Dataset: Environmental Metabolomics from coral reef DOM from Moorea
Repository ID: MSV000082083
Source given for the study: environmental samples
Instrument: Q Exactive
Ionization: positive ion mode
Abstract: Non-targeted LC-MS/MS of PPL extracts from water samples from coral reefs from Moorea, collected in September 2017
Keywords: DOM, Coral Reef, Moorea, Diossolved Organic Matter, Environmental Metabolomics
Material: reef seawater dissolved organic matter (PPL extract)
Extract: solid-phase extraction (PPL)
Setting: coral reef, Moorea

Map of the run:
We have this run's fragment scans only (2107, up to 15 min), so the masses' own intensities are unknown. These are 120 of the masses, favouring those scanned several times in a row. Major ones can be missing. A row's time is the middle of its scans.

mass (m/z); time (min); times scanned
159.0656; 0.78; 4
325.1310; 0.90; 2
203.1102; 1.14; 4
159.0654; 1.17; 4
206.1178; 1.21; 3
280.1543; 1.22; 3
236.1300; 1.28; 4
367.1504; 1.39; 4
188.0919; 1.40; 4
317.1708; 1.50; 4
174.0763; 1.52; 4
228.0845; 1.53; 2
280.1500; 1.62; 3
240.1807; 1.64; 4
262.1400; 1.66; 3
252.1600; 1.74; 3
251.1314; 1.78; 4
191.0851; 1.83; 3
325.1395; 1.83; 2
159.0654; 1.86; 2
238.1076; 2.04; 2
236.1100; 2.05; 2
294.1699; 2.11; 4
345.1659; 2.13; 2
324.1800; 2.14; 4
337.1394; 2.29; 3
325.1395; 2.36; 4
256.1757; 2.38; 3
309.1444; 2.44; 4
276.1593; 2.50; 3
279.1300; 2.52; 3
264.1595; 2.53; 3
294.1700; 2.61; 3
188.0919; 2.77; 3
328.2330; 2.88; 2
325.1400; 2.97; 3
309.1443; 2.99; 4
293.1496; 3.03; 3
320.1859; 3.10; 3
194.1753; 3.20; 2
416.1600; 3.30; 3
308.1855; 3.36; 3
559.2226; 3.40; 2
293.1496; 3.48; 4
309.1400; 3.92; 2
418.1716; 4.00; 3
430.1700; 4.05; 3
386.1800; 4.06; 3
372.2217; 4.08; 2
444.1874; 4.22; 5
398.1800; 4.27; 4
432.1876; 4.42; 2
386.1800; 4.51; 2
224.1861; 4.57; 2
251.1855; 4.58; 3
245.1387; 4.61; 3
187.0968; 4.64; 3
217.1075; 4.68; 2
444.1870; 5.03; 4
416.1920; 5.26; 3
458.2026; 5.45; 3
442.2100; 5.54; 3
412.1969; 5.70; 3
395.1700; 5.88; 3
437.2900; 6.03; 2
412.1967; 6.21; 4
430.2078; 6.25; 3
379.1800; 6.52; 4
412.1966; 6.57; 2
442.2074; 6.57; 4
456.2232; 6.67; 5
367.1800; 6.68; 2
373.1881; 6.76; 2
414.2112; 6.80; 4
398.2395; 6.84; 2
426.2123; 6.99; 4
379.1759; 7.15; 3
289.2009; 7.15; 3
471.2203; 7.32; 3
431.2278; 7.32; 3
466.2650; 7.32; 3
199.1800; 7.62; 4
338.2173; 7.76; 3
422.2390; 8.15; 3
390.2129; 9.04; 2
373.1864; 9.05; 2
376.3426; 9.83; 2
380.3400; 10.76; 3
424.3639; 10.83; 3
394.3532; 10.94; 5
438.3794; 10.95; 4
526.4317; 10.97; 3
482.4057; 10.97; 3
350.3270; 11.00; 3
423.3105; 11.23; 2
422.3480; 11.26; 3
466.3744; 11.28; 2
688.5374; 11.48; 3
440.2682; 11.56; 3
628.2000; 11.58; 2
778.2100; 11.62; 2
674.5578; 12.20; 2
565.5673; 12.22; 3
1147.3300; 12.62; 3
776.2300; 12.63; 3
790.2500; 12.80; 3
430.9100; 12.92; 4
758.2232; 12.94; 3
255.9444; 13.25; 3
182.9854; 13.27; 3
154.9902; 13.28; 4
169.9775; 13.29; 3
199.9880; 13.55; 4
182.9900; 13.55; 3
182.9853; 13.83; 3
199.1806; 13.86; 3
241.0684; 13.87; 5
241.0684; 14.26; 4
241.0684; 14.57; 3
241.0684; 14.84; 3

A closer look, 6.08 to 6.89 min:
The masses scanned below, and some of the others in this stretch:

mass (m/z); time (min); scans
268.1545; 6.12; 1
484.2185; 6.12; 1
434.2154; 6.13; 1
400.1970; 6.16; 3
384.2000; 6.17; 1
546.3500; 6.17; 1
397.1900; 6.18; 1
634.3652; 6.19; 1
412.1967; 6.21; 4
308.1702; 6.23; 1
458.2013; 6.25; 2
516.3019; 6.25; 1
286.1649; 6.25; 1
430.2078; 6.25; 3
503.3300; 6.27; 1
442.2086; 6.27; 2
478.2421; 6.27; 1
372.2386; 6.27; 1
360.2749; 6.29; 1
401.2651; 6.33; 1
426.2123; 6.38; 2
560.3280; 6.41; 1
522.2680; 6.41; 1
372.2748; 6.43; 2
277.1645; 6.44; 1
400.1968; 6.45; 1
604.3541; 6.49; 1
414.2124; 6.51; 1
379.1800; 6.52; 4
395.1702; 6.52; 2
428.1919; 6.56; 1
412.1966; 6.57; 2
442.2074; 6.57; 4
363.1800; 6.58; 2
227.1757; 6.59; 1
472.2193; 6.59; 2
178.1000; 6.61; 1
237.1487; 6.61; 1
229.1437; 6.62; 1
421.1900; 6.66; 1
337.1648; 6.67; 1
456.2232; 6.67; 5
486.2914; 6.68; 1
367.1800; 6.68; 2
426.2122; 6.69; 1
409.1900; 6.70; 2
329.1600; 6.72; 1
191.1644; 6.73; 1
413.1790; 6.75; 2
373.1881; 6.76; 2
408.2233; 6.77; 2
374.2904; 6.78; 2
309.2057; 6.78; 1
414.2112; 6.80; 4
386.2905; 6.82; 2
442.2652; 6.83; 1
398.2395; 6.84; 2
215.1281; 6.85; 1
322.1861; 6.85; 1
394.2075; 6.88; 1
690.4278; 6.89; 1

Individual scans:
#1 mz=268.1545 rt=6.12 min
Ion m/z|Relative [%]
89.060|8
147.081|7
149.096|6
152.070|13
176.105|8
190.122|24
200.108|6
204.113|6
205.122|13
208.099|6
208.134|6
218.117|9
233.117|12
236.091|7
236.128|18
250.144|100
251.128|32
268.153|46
Ion formula C14H22NO4+; adduct and structure open. Estimated probability 1.00.
Assigned peaks: 147.081 C10H11O+; 149.096 C10H13O+; 152.070 C8H10NO2+; 190.122 C12H16NO+; 200.108 C13H14NO+; 205.122 C13H17O2+; 208.134 C12H18NO2+; 218.117 C13H16NO2+; 233.117 C14H17O3+; 236.128 C13H18NO3+; 250.144 C14H20NO3+; 251.128 C14H19O4+; 268.153 precursor

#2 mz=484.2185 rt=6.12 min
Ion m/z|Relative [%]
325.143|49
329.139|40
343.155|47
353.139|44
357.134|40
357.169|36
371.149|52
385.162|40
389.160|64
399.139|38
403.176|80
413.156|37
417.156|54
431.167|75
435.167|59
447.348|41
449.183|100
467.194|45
C23H34NO10+; most likely C23H30O10 as [M+NH4]+. No structure assigned. Estimated probability 0.93.
Assigned peaks: 325.143 C20H21O4+; 343.155 C20H23O5+; 353.139 C21H21O5+; 357.134 C20H21O6+; 357.169 C21H25O5+; 371.149 C21H23O6+; 389.160 C21H25O7+; 403.176 C22H27O7+; 417.156 C22H25O8+; 435.167 C22H27O9+; 449.183 C23H29O9+

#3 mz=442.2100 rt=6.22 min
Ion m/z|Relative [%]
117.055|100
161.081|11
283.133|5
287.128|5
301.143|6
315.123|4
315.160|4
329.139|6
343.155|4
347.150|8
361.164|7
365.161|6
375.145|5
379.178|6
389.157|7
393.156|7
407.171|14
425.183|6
C21H32NO9+; most likely C21H28O9 as [M+NH4]+. No structure assigned. Estimated probability 0.95.
Assigned peaks: 117.055 C5H9O3+; 161.081 C7H13O4+; 283.133 C18H19O3+; 301.143 C18H21O4+; 315.123 C18H19O5+; 315.160 C19H23O4+; 329.139 C19H21O5+; 343.155 C20H23O5+; 347.150 C19H23O6+; 361.164 C20H25O6+; 365.161 C19H25O7+; 375.145 C20H23O7+; 393.156 C20H25O8+; 407.171 C21H27O8+

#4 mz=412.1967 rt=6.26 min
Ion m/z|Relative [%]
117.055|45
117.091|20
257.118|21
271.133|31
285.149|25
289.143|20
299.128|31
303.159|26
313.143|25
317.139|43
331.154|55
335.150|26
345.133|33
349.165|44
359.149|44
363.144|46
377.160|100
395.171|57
C20H30NO8+; most likely C20H26O8 as [M+NH4]+. No structure assigned. Estimated probability 0.95.
Assigned peaks: 117.055 C5H9O3+; 117.091 C6H13O2+; 271.133 C17H19O3+; 285.149 C18H21O3+; 289.143 C17H21O4+; 299.128 C18H19O4+; 303.159 C18H23O4+; 313.143 C19H21O4+; 317.139 C18H21O5+; 331.154 C19H23O5+; 335.150 C18H23O6+; 345.133 C19H21O6+; 349.165 C19H25O6+; 359.149 C20H23O6+; 363.144 C19H23O7+; 377.160 C20H25O7+; 395.171 C20H27O8+

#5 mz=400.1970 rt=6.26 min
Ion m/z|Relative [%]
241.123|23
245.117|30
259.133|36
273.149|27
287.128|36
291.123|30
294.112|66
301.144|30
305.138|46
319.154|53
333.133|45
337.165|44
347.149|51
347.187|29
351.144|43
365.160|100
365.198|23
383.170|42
C19H30NO8+; most likely C19H26O8 as [M+NH4]+. No structure assigned. Estimated probability 0.95.
Assigned peaks: 241.123 C16H17O2+; 259.133 C16H19O3+; 273.149 C17H21O3+; 287.128 C17H19O4+; 291.123 C16H19O5+; 301.144 C18H21O4+; 305.138 C17H21O5+; 319.154 C18H23O5+; 333.133 C18H21O6+; 337.165 C18H25O6+; 347.149 C19H23O6+; 351.144 C18H23O7+; 365.160 C19H25O7+; 383.170 C19H27O8+

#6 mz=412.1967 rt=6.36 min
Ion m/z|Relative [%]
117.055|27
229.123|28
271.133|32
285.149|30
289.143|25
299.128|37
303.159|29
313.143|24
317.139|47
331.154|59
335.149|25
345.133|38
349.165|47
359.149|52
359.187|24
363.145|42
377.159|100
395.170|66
C20H30NO8+; most likely C20H26O8 as [M+NH4]+. No structure assigned. Estimated probability 0.95.
Assigned peaks: 117.055 C5H9O3+; 229.123 C15H17O2+; 271.133 C17H19O3+; 285.149 C18H21O3+; 289.143 C17H21O4+; 299.128 C18H19O4+; 303.159 C18H23O4+; 313.143 C19H21O4+; 317.139 C18H21O5+; 331.154 C19H23O5+; 335.149 C18H23O6+; 345.133 C19H21O6+; 349.165 C19H25O6+; 359.149 C20H23O6+; 363.145 C19H23O7+; 377.159 C20H25O7+; 395.170 C20H27O8+

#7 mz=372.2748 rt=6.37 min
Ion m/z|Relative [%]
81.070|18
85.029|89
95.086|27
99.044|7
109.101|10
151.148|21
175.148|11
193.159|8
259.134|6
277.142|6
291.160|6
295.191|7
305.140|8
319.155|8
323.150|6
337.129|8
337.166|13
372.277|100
[M+H]+ of CAR 13:1;O, C20H37NO5 (rule-based lipid annotation).
Assigned peaks: 81.070 C6H9+; 85.029 C4H5O2+; 95.086 C7H11+; 99.044 C5H7O2+; 109.101 C8H13+; 151.148 C11H19+; 175.148 C13H19+; 193.159 C13H21O+; 295.191 C17H27O4+; 372.277 precursor

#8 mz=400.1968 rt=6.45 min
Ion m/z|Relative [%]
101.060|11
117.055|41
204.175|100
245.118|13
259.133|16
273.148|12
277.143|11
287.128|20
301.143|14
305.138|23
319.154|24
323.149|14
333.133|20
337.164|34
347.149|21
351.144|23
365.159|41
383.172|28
Ion formula C19H30NO8+; adduct and structure open. Estimated probability 1.00.
Assigned peaks: 101.060 C5H9O2+; 117.055 C5H9O3+; 204.175 C14H22N+; 259.133 C16H19O3+; 273.148 C17H21O3+; 277.143 C16H21O4+; 287.128 C17H19O4+; 301.143 C18H21O4+; 305.138 C17H21O5+; 319.154 C18H23O5+; 323.149 C17H23O6+; 333.133 C18H21O6+; 337.164 C18H25O6+; 347.149 C19H23O6+; 351.144 C18H23O7+; 365.159 C19H25O7+; 383.172 C19H27O8+

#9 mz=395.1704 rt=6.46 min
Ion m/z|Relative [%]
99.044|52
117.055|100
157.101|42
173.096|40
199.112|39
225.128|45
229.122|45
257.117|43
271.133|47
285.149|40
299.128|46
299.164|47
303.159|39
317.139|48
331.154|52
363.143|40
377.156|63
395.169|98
C20H27O8+; most likely C20H26O8 as [M+H]+. No structure assigned. Estimated probability 0.94.
Assigned peaks: 99.044 C5H7O2+; 117.055 C5H9O3+; 157.101 C12H13+; 173.096 C12H13O+; 199.112 C14H15O+; 225.128 C16H17O+; 229.122 C15H17O2+; 257.117 C16H17O3+; 271.133 C17H19O3+; 285.149 C18H21O3+; 299.128 C18H19O4+; 299.164 C19H23O3+; 303.159 C18H23O4+; 317.139 C18H21O5+; 331.154 C19H23O5+; 363.143 C19H23O7+; 395.169 precursor

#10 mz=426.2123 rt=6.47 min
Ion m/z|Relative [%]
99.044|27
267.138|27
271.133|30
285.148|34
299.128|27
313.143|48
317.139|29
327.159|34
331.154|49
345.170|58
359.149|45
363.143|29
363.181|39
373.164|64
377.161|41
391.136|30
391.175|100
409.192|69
C21H32NO8+; most likely C21H28O8 as [M+NH4]+. No structure assigned. Estimated probability 0.96.
Assigned peaks: 99.044 C5H7O2+; 267.138 C18H19O2+; 285.148 C18H21O3+; 299.128 C18H19O4+; 313.143 C19H21O4+; 317.139 C18H21O5+; 327.159 C20H23O4+; 331.154 C19H23O5+; 345.170 C20H25O5+; 359.149 C20H23O6+; 363.143 C19H23O7+; 363.181 C20H27O6+; 373.164 C21H25O6+; 377.161 C20H25O7+; 391.175 C21H27O7+

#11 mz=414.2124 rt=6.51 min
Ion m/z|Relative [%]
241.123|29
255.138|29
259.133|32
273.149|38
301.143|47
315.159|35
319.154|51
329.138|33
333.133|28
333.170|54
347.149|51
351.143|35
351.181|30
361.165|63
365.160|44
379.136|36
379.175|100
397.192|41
C20H32NO8+; most likely C20H28O8 as [M+NH4]+. No structure assigned. Estimated probability 0.98.
Assigned peaks: 255.138 C17H19O2+; 273.149 C17H21O3+; 301.143 C18H21O4+; 315.159 C19H23O4+; 319.154 C18H23O5+; 329.138 C19H21O5+; 333.133 C18H21O6+; 333.170 C19H25O5+; 347.149 C19H23O6+; 351.143 C18H23O7+; 351.181 C19H27O6+; 361.165 C20H25O6+; 365.160 C19H25O7+; 379.175 C20H27O7+

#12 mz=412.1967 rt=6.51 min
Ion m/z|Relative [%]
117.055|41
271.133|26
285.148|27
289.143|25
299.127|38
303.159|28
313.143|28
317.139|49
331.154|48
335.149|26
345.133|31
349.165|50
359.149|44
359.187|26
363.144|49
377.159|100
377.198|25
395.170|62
Elutes with scan 9, and together they fit one molecule, C20H26O8, as [M+H]+ there and [M+NH4]+ here. That would make the ion C20H30NO8+.
Assigned peaks: 117.055 C5H9O3+; 271.133 C17H19O3+; 285.148 C18H21O3+; 289.143 C17H21O4+; 299.127 C18H19O4+; 303.159 C18H23O4+; 313.143 C19H21O4+; 317.139 C18H21O5+; 331.154 C19H23O5+; 335.149 C18H23O6+; 345.133 C19H21O6+; 349.165 C19H25O6+; 359.149 C20H23O6+; 363.144 C19H23O7+; 377.159 C20H25O7+; 395.170 C20H27O8+

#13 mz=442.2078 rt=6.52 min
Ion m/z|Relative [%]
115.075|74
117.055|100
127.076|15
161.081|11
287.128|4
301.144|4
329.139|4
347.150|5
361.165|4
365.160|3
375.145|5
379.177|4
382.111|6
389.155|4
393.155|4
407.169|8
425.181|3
C21H32NO9+; most likely C21H28O9 as [M+NH4]+. No structure assigned. Estimated probability 0.96.
Assigned peaks: 115.075 C6H11O2+; 117.055 C5H9O3+; 127.076 C7H11O2+; 161.081 C7H13O4+; 329.139 C19H21O5+; 347.150 C19H23O6+; 361.165 C20H25O6+; 375.145 C20H23O7+; 393.155 C20H25O8+

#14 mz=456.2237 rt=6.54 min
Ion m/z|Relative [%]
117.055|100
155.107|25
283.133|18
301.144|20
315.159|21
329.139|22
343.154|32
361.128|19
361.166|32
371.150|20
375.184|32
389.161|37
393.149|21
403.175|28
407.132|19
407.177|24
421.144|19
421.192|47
C22H34NO9+; most likely C22H30O9 as [M+NH4]+. No structure assigned. Estimated probability 0.95.
Assigned peaks: 117.055 C5H9O3+; 155.107 C9H15O2+; 315.159 C19H23O4+; 329.139 C19H21O5+; 343.154 C20H23O5+; 361.128 C19H21O7+; 361.166 C20H25O6+; 371.150 C21H23O6+; 389.161 C21H25O7+; 403.175 C22H27O7+

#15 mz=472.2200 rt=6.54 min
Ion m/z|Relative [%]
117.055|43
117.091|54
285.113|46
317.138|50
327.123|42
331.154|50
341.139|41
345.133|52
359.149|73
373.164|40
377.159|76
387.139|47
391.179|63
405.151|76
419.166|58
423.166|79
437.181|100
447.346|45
C22H34NO10+; most likely C22H30O10 as [M+NH4]+. No structure assigned. Estimated probability 0.96.
Assigned peaks: 117.055 C5H9O3+; 117.091 C6H13O2+; 327.123 C19H19O5+; 331.154 C19H23O5+; 341.139 C20H21O5+; 345.133 C19H21O6+; 359.149 C20H23O6+; 373.164 C21H25O6+; 377.159 C20H25O7+; 423.166 C21H27O9+; 437.181 C22H29O9+

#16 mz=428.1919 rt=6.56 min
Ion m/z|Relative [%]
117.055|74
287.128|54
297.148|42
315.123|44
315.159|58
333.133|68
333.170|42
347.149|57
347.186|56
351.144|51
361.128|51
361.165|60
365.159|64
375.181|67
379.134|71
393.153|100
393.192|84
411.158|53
C20H30NO9+; most likely C20H26O9 as [M+NH4]+. No structure assigned. Estimated probability 0.96.
Assigned peaks: 117.055 C5H9O3+; 287.128 C17H19O4+; 297.148 C19H21O3+; 315.123 C18H19O5+; 315.159 C19H23O4+; 333.133 C18H21O6+; 333.170 C19H25O5+; 347.149 C19H23O6+; 351.144 C18H23O7+; 361.128 C19H21O7+; 365.159 C19H25O7+; 393.153 C20H25O8+

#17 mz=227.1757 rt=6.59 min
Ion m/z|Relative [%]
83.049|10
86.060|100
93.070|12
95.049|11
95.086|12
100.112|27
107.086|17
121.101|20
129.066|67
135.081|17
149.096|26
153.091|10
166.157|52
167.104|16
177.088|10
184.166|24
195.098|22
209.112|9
C12H23N2O2+; most likely C12H22N2O2 as [M+H]+. No structure assigned. Estimated probability 0.87.
Assigned peaks: 83.049 C5H7O+; 86.060 C4H8NO+; 93.070 C7H9+; 95.049 C6H7O+; 95.086 C7H11+; 100.112 C6H14N+; 107.086 C8H11+; 121.101 C9H13+; 129.066 C5H9N2O2+; 135.081 C9H11O+; 149.096 C10H13O+; 153.091 C9H13O2+

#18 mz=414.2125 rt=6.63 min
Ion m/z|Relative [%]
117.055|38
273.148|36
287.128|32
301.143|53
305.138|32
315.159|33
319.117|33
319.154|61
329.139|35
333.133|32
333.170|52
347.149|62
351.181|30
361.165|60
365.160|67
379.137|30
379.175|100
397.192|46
C20H32NO8+; most likely C20H28O8 as [M+NH4]+. No structure assigned. Estimated probability 0.97.
Assigned peaks: 117.055 C5H9O3+; 273.148 C17H21O3+; 287.128 C17H19O4+; 301.143 C18H21O4+; 305.138 C17H21O5+; 315.159 C19H23O4+; 319.117 C17H19O6+; 319.154 C18H23O5+; 329.139 C19H21O5+; 333.133 C18H21O6+; 333.170 C19H25O5+; 347.149 C19H23O6+; 351.181 C19H27O6+; 361.165 C20H25O6+; 365.160 C19H25O7+; 379.175 C20H27O7+

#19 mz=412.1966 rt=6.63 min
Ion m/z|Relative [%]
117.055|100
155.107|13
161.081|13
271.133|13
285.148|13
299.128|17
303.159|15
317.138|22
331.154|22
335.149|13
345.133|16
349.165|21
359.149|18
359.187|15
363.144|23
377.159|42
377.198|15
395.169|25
Comes out with scan 9, and together they fit one molecule, C20H26O8, as [M+H]+ there and [M+NH4]+ here. That would make the ion C20H30NO8+.
Assigned peaks: 117.055 C5H9O3+; 155.107 C9H15O2+; 161.081 C7H13O4+; 271.133 C17H19O3+; 285.148 C18H21O3+; 299.128 C18H19O4+; 303.159 C18H23O4+; 317.138 C18H21O5+; 331.154 C19H23O5+; 335.149 C18H23O6+; 345.133 C19H21O6+; 349.165 C19H25O6+; 359.149 C20H23O6+; 363.144 C19H23O7+; 377.159 C20H25O7+

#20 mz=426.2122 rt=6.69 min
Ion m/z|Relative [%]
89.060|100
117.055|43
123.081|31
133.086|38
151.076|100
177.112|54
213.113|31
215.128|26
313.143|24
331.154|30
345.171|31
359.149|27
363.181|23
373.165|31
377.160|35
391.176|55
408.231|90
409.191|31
C21H32NO8+; most likely C21H28O8 as [M+NH4]+. No structure assigned. Estimated probability 0.98.
Assigned peaks: 89.060 C4H9O2+; 117.055 C5H9O3+; 123.081 C8H11O+; 133.086 C6H13O3+; 151.076 C9H11O2+; 177.112 C8H17O4+; 213.113 C11H17O4+; 215.128 C11H19O4+; 313.143 C19H21O4+; 331.154 C19H23O5+; 345.171 C20H25O5+; 359.149 C20H23O6+; 363.181 C20H27O6+; 373.165 C21H25O6+; 377.160 C20H25O7+; 391.176 C21H27O7+

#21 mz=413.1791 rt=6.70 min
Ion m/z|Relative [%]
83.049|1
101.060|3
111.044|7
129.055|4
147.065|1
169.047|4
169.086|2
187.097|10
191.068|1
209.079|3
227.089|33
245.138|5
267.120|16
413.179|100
C18H30NaO9+; most likely C18H30O9 as [M+Na]+. No structure assigned. Estimated probability 0.98.
Assigned peaks: 101.060 C5H9O2+; 111.044 C6H7O2+; 129.055 C6H9O3+; 169.047 C6H10NaO4+; 169.086 C9H13O3+; 187.097 C9H15O4+; 191.068 C9H12NaO3+; 209.079 C9H14NaO4+; 227.089 C9H16NaO5+; 245.138 C12H21O5+; 267.120 C12H20NaO5+; 413.179 precursor

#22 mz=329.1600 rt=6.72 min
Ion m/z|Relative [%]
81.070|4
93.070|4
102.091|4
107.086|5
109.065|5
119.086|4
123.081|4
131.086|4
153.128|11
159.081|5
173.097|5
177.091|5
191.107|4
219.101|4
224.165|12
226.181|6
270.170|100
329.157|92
Precursor loses C6H8O6 to 153.128. Small ions: 153.128 C10H17O+.

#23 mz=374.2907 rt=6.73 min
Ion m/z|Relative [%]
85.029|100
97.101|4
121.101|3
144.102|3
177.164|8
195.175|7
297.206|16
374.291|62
Lipid: CAR 13:0;O (C20H39NO5, [M+H]+). The places of the oxygens and of any double bond are not determined.
Assigned peaks: 85.029 C4H5O2+; 97.101 C7H13+; 177.164 C13H21+; 195.175 C13H23O+; 297.206 C17H29O4+; 374.291 precursor

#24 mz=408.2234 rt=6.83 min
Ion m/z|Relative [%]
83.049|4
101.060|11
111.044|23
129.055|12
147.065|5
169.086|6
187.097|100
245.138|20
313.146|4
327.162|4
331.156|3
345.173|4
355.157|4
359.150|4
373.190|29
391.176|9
Elutes with scan 21, and the two masses fit one molecule, C18H30O9, as [M+Na]+ there and [M+NH4]+ here. That would make the ion C18H34NO9+.
Chance of each structure for C18H30O9 [M+NH4]+: CC(COC(=O)CCCCC(=O)O)OCC(C)OC(=O)CCCCC(=O)O, p=19%; CC(COCC(C)OC(=O)CCCCC(=O)O)OC(=O)CCCCC(=O)O (in silico), p=8%; none of these, p=73%
Assigned peaks: 83.049 C5H7O+; 101.060 C5H9O2+; 111.044 C6H7O2+; 129.055 C6H9O3+; 147.065 C6H11O4+; 169.086 C9H13O3+; 187.097 C9H15O4+; 245.138 C12H21O5+

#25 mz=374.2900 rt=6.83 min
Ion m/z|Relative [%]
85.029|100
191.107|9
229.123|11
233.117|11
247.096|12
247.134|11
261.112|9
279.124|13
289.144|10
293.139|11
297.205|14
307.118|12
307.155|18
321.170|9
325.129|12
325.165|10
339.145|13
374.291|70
Ion formula C20H40NO5+; adduct and structure open.

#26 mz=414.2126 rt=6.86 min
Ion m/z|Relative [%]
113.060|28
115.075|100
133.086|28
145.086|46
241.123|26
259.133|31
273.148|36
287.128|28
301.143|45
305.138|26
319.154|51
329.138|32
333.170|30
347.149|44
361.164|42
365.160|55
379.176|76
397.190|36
C20H32NO8+; most likely C20H28O8 as [M+NH4]+. No structure assigned. Estimated probability 0.96.
Assigned peaks: 113.060 C6H9O2+; 115.075 C6H11O2+; 133.086 C6H13O3+; 145.086 C7H13O3+; 273.148 C17H21O3+; 287.128 C17H19O4+; 301.143 C18H21O4+; 305.138 C17H21O5+; 319.154 C18H23O5+; 329.138 C19H21O5+; 333.170 C19H25O5+; 347.149 C19H23O6+; 361.164 C20H25O6+; 365.160 C19H25O7+; 379.176 C20H27O7+

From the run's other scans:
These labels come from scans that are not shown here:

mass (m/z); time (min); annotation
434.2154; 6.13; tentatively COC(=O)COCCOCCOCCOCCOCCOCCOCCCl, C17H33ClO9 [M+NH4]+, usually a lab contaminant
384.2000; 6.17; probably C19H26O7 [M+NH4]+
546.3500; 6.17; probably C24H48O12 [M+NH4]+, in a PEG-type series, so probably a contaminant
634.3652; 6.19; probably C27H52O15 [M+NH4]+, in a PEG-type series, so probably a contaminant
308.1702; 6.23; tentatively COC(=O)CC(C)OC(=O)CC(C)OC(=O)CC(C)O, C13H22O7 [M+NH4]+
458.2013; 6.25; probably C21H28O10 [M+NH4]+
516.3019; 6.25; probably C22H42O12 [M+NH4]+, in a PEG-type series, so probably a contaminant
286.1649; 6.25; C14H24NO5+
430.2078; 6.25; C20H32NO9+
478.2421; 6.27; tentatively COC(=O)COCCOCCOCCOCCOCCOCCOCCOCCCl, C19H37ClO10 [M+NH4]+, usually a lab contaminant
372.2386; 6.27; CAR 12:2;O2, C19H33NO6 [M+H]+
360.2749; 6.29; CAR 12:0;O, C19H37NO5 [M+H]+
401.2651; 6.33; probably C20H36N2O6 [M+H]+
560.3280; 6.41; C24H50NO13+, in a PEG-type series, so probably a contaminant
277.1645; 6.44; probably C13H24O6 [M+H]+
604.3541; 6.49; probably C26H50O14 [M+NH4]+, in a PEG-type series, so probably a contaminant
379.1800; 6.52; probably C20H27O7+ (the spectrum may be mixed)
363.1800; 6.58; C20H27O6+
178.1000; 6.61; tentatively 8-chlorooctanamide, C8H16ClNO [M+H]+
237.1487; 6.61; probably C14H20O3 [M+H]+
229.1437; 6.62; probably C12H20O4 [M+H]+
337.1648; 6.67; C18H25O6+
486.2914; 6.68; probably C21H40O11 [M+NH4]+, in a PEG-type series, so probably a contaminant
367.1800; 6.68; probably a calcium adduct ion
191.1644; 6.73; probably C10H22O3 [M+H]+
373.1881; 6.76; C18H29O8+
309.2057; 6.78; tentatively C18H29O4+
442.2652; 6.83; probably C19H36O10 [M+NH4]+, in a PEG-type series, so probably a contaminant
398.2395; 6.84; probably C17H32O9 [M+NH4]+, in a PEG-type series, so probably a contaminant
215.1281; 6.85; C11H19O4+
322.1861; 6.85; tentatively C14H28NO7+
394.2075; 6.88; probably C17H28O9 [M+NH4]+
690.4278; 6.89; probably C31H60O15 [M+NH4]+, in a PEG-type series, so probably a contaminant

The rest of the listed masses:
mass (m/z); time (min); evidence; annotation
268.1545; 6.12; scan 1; C14H22NO4+
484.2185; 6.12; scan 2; probably C23H30O10 [M+NH4]+
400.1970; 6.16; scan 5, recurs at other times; probably C19H26O8 [M+NH4]+ (perhaps background, or a peak's tail)
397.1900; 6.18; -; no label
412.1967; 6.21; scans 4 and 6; probably C20H26O8 [M+NH4]+
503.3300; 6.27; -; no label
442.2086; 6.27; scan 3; probably C21H28O9 [M+NH4]+
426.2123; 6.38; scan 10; probably C21H28O8 [M+NH4]+
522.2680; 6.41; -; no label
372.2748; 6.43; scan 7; CAR 13:1;O, C20H37NO5 [M+H]+
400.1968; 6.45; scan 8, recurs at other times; C19H30NO8+ (perhaps background, or a peak's tail)
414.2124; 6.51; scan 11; probably C20H28O8 [M+NH4]+
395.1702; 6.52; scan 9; probably C20H26O8 [M+H]+
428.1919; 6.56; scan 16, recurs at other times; probably C20H26O9 [M+NH4]+ (perhaps background, or a peak's tail)
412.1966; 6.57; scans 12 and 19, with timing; probably [M+NH4]+ of the molecule that gives 395.1702 (C20H26O8)
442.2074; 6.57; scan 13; probably C21H28O9 [M+NH4]+
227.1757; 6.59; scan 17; probably C12H22N2O2 [M+H]+
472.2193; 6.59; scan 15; probably C22H30O10 [M+NH4]+
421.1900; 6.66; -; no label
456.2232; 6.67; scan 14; probably C22H30O9 [M+NH4]+
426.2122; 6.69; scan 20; probably C21H28O8 [M+NH4]+
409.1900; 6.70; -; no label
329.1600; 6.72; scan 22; no label
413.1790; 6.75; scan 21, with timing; probably [M+Na]+ of the molecule that gives 408.2233 (C18H30O9)
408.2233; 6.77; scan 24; probably C18H30O9 [M+NH4]+
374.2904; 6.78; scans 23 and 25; CAR 13:0;O, C20H39NO5 [M+H]+
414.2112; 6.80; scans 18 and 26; probably C20H28O8 [M+NH4]+
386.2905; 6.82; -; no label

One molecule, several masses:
- At 6.52 min, 2 masses probably come from one molecule, C20H26O8: 395.1702 [M+H]+ and 412.1966 [M+NH4]+.
- At 6.77 min, 2 masses probably come from one molecule, C18H30O9: 408.2233 [M+NH4]+ and 413.1790 [M+Na]+.